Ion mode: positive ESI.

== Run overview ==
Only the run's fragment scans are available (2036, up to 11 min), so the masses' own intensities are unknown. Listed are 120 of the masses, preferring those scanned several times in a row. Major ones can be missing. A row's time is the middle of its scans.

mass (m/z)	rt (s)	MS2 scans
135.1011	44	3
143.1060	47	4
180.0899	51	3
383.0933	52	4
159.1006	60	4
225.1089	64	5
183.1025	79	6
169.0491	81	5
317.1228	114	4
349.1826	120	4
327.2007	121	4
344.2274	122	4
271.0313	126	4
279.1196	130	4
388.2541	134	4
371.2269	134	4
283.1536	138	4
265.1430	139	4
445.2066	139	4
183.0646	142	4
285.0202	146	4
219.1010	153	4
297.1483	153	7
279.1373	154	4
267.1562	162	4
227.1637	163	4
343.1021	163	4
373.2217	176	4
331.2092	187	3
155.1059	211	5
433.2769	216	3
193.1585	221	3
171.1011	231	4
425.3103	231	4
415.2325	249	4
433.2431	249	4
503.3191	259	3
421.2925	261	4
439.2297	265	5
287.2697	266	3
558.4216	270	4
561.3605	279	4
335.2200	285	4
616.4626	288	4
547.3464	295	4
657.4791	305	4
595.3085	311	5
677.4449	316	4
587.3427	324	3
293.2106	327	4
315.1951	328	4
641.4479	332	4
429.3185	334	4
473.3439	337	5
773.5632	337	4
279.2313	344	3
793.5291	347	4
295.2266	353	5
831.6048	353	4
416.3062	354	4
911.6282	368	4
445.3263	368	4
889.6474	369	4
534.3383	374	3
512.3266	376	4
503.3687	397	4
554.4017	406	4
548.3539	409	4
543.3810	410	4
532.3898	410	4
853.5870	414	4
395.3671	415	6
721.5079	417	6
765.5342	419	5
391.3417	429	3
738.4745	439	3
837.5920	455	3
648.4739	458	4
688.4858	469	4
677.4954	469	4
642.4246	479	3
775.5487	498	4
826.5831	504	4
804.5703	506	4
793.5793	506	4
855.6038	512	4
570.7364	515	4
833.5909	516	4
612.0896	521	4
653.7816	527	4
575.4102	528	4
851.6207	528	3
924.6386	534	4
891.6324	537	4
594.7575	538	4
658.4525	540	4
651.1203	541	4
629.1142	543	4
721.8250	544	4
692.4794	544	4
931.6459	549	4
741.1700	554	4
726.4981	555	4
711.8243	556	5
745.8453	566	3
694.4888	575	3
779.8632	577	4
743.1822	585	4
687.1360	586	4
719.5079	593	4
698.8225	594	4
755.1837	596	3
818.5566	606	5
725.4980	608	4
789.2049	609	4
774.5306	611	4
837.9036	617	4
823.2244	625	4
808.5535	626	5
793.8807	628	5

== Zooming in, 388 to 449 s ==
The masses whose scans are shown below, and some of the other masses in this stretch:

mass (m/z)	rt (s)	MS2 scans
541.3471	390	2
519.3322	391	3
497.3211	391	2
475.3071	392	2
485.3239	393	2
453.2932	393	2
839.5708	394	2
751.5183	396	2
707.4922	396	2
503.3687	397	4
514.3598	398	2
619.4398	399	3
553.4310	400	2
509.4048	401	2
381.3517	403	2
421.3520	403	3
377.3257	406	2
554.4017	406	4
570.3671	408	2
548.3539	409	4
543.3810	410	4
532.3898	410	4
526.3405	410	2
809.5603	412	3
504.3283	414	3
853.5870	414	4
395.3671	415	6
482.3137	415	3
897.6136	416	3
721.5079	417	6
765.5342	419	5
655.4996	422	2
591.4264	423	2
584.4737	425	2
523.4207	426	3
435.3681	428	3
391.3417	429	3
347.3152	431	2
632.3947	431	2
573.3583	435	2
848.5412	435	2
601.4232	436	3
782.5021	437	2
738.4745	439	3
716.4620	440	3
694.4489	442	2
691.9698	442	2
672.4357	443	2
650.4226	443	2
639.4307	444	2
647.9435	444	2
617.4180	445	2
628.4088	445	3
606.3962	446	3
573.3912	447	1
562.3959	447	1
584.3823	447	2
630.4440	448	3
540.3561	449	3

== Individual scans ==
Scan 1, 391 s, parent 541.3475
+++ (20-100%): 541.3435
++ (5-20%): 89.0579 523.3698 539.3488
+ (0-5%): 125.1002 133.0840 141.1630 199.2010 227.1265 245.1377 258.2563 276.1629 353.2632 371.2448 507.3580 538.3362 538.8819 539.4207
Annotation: Precursor loses H2S to 507.3580. Fragments with one fitting formula: 141.1630 C10H21+.

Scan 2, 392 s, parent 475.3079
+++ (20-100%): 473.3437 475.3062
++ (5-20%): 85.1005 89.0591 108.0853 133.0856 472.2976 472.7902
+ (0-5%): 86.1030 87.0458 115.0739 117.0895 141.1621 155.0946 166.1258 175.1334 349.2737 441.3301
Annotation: Fragments with one fitting formula: 133.0856 C6H13O3+, 89.0591 C4H9O2+, 85.1005 C6H13+. Possible markers: 133.0856 (polyethylene glycol unit).

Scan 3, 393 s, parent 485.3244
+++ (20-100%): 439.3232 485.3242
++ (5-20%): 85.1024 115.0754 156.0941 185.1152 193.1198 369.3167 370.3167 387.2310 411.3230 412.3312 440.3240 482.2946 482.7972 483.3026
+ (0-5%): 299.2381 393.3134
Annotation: Ion formula C30H45O5+; adduct and structure open. A better scan would help confirm this.

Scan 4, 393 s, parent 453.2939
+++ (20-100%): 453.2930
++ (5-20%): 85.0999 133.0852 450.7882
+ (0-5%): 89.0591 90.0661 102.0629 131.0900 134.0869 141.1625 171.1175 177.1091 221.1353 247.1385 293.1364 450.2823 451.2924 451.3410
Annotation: Fragments with one fitting formula: 141.1625 C10H21+, 133.0852 C6H13O3+, 89.0591 C4H9O2+. Possible markers: 133.0852 (polyethylene glycol unit), 89.0591 (polyethylene glycol unit).

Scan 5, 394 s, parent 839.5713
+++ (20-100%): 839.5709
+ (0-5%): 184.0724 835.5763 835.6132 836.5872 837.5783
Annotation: Best ion formula, uncertain: C41H84NaO15+. This ion alone may not settle the call.

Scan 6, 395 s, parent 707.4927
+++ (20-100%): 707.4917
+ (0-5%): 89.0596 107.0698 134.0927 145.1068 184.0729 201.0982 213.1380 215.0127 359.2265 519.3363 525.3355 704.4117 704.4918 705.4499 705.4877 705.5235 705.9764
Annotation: Fragments with one fitting formula: 107.0698 C4H11O3+, 89.0596 C4H9O2+. Possible markers: 89.0596 (polyethylene glycol unit).

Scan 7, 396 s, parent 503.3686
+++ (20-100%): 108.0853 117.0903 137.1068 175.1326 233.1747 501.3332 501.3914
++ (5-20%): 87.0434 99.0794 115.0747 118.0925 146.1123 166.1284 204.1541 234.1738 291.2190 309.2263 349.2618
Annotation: Fragments with one fitting formula: 137.1068 C8H13N2+, 117.0903 C6H13O2+, 115.0747 C6H11O2+, 87.0434 C4H7O2+.

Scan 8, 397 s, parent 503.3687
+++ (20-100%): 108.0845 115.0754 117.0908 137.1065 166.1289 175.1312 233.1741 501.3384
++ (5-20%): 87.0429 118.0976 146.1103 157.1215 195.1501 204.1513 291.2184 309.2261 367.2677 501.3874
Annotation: Fragments with one fitting formula: 157.1215 C9H17O2+, 137.1065 C8H13N2+, 118.0976 C4H12N3O+, 117.0908 C6H13O2+, 115.0754 C6H11O2+, 87.0429 C4H7O2+.

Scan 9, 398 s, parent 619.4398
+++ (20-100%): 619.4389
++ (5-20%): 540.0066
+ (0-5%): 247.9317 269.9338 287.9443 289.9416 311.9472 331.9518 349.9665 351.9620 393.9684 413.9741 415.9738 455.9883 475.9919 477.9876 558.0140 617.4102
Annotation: Ion formula C31H64NaO10+; adduct and structure open. This ion alone may not settle the call.

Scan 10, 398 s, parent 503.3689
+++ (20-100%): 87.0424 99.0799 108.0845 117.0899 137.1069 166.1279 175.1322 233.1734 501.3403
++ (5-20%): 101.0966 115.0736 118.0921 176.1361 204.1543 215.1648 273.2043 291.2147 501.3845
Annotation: Fragments with one fitting formula: 137.1069 C8H13N2+, 99.0799 C6H11O+.

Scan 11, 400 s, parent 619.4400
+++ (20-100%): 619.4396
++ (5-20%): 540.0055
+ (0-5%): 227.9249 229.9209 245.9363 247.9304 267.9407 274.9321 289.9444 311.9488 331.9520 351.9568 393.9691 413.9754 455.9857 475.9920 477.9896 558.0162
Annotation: Ion formula C31H64NaO10+; adduct and structure open. This ion alone may not settle the call.

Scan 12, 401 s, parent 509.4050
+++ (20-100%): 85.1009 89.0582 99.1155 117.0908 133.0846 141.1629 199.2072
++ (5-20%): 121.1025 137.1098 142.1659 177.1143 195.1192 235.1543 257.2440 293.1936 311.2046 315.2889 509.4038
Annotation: C27H57O8+; most likely C27H56O8 as [M+H]+. No structure assigned. A better scan would help confirm this.
Annotated peaks: 85.1009: C6H13+; 99.1155: C7H15+; 117.0908: C6H13O2+; 141.1629: C10H21+; 293.1936: C14H29O6+; 311.2046: C14H31O7+; 315.2889: C19H39O3+; 509.4038: C27H57O8+ (precursor)

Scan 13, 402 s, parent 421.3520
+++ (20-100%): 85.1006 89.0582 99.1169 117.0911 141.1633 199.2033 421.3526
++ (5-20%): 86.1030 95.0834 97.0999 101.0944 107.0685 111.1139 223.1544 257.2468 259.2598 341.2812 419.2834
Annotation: C23H49O6+; most likely C23H48O6 as [M+H]+. No structure assigned. A better scan would help confirm this.
Annotated peaks: 85.1006: C6H13+; 97.0999: C7H13+; 99.1169: C7H15+; 117.0911: C6H13O2+; 141.1633: C10H21+; 257.2468: C16H33O2+; 421.3526: C23H49O6+ (precursor)

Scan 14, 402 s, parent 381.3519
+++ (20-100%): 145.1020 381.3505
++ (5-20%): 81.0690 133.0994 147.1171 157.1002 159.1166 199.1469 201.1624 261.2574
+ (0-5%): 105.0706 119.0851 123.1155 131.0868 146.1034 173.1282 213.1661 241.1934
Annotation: Ion formula C28H45+; adduct and structure open.

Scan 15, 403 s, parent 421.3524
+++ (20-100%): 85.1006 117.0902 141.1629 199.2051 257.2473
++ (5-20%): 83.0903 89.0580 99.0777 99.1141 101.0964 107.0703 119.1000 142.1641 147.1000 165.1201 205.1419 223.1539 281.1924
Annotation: C23H49O6+; most likely C23H48O6 as [M+H]+. No structure assigned.
Structure candidates for C23H48O6 [M+H]+, most likely first: CCCCCCCCCCOCC(C)OCC(C)OCC(C)OCCOCCO (in silico) 0.10; none of these 0.90
Annotated peaks: 85.1006: C6H13+; 101.0964: C6H13O+; 107.0703: C4H11O3+; 117.0902: C6H13O2+; 141.1629: C10H21+; 147.1000: C7H15O3+; 199.2051: C13H27O+; 205.1419: C10H21O4+; 223.1539: C10H23O5+; 257.2473: C16H33O2+

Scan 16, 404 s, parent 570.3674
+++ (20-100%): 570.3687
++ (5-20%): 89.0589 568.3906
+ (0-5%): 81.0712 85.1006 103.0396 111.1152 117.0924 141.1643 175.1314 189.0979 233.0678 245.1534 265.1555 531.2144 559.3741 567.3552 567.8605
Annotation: Fragments with one fitting formula: 89.0589 C4H9O2+, 85.1006 C6H13+. Possible markers: 89.0589 (polyethylene glycol unit).

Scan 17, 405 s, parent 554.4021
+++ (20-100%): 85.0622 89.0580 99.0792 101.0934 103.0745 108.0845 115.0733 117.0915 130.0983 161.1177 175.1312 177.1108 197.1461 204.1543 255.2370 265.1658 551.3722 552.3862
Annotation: No annotation.

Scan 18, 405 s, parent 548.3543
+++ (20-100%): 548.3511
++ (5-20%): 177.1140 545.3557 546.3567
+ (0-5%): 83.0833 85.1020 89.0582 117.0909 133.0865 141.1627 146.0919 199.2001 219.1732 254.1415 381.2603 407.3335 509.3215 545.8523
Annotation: Precursor loses C2H8NO4P to 407.3335. Fragments with one fitting formula: 141.1627 C10H21+, 117.0909 C6H13O2+.

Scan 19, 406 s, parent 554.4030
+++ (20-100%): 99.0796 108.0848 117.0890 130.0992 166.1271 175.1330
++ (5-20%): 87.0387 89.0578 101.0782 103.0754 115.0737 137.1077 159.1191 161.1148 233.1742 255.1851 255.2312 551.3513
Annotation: Fragments with one fitting formula: 103.0754 C5H11O2+.

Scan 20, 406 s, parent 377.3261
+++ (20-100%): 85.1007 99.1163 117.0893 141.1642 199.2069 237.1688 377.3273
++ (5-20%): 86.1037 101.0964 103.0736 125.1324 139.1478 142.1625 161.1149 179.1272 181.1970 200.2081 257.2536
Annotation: Fragments with one fitting formula: 139.1478 C10H19+, 125.1324 C9H17+, 99.1163 C7H15+, 85.1007 C6H13+.

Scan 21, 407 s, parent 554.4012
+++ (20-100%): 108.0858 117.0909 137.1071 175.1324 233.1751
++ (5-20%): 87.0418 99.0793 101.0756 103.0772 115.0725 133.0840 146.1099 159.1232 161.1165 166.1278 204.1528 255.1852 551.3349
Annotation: Fragments with one fitting formula: 161.1165 C8H17O3+, 159.1232 C6H15N4O+, 137.1071 C8H13N2+, 117.0909 C6H13O2+.

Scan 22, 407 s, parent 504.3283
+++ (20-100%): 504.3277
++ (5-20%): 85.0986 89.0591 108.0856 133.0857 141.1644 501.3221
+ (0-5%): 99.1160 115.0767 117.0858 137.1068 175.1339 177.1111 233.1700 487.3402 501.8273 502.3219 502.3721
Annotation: Fragments with one fitting formula: 137.1068 C8H13N2+, 133.0857 C6H13O3+, 99.1160 C7H15+, 89.0591 C4H9O2+. Possible markers: 133.0857 (polyethylene glycol unit), 89.0591 (polyethylene glycol unit).

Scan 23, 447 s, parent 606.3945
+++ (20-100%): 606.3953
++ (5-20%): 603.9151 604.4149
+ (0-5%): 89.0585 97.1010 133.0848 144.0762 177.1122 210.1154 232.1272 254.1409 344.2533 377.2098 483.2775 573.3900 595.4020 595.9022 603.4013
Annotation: Fragments with one fitting formula: 144.0762 C5H10N3O2+, 97.1010 C7H13+.

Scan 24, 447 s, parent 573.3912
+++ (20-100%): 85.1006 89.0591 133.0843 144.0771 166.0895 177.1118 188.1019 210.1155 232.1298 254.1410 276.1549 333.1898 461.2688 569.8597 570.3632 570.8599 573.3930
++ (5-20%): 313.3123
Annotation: Fragments with one fitting formula: 89.0591 C4H9O2+, 85.1006 C6H13+. Possible markers: 89.0591 (polyethylene glycol unit).

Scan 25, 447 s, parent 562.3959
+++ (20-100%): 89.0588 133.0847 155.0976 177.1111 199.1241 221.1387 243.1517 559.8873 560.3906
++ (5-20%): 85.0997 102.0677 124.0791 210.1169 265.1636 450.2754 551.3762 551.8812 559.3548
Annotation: Fragments with one fitting formula: 89.0588 C4H9O2+. Possible markers: 89.0588 (polyethylene glycol unit).

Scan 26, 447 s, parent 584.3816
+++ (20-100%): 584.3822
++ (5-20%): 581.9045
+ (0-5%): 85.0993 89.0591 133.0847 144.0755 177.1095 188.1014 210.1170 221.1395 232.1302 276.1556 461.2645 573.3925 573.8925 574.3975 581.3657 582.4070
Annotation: Fragments with one fitting formula: 144.0755 C5H10N3O2+, 89.0591 C4H9O2+. Possible markers: 89.0591 (polyethylene glycol unit).

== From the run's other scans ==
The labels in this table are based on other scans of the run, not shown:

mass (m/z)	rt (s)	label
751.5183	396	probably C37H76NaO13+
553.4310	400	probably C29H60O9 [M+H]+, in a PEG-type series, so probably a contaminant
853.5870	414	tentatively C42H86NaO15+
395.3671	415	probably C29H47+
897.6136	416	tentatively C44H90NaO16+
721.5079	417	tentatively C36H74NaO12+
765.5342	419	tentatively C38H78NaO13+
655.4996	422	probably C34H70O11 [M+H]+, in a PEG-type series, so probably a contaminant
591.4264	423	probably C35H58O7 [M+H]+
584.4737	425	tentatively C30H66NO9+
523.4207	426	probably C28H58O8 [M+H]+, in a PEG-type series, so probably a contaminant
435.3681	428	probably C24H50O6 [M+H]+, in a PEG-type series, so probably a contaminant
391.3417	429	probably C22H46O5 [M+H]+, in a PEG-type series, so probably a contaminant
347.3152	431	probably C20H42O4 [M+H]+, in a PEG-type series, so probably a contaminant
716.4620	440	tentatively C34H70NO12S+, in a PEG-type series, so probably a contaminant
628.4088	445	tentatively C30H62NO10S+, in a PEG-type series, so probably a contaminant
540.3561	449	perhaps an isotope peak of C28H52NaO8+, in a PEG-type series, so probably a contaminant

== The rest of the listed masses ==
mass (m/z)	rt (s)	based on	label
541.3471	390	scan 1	unknown
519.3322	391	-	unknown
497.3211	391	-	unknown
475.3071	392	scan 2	unknown
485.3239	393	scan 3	probably C30H45O5+
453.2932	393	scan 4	unknown
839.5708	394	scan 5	tentatively C41H84NaO15+
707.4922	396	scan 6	unknown
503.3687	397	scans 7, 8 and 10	unknown
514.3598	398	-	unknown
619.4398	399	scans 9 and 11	probably C31H64NaO10+
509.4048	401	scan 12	probably C27H56O8 [M+H]+, in a PEG-type series, so probably a contaminant
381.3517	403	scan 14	probably C28H45+
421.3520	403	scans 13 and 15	probably C23H48O6 [M+H]+, in a PEG-type series, so probably a contaminant
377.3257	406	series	probably an ethoxylated polymer, one of a series 44.026 Da apart in neutral mass
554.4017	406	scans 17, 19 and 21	unknown
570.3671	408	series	probably an ethoxylated polymer, one of a series 44.026 Da apart in neutral mass
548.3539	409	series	probably an ethoxylated polymer, one of a series 44.026 Da apart in neutral mass
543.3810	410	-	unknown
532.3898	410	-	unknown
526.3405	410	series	probably an ethoxylated polymer, one of a series 44.026 Da apart in neutral mass
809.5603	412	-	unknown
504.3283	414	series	probably an ethoxylated polymer, one of a series 44.026 Da apart in neutral mass
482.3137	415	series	probably an ethoxylated polymer, one of a series 44.026 Da apart in neutral mass
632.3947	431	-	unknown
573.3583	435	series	probably an ethoxylated polymer, one of a series 44.026 Da apart in neutral mass
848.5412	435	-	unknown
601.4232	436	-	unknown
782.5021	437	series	probably an ethoxylated polymer, one of a series 44.026 Da apart in neutral mass
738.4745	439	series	probably an ethoxylated polymer, one of a series 44.026 Da apart in neutral mass
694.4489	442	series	probably an ethoxylated polymer, one of a series 44.026 Da apart in neutral mass
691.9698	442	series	probably an ethoxylated polymer, one of a series 44.026 Da apart in neutral mass
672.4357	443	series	probably an ethoxylated polymer, one of a series 44.026 Da apart in neutral mass
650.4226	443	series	probably an ethoxylated polymer, one of a series 44.026 Da apart in neutral mass
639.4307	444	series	probably an ethoxylated polymer, one of a series 44.026 Da apart in neutral mass
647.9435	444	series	probably an ethoxylated polymer, one of a series 44.026 Da apart in neutral mass
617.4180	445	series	probably an ethoxylated polymer, one of a series 44.026 Da apart in neutral mass
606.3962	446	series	probably an ethoxylated polymer, one of a series 44.026 Da apart in neutral mass
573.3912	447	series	probably an ethoxylated polymer, one of a series 44.026 Da apart in neutral mass
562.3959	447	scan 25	unknown
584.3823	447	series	probably an ethoxylated polymer, one of a series 44.026 Da apart in neutral mass
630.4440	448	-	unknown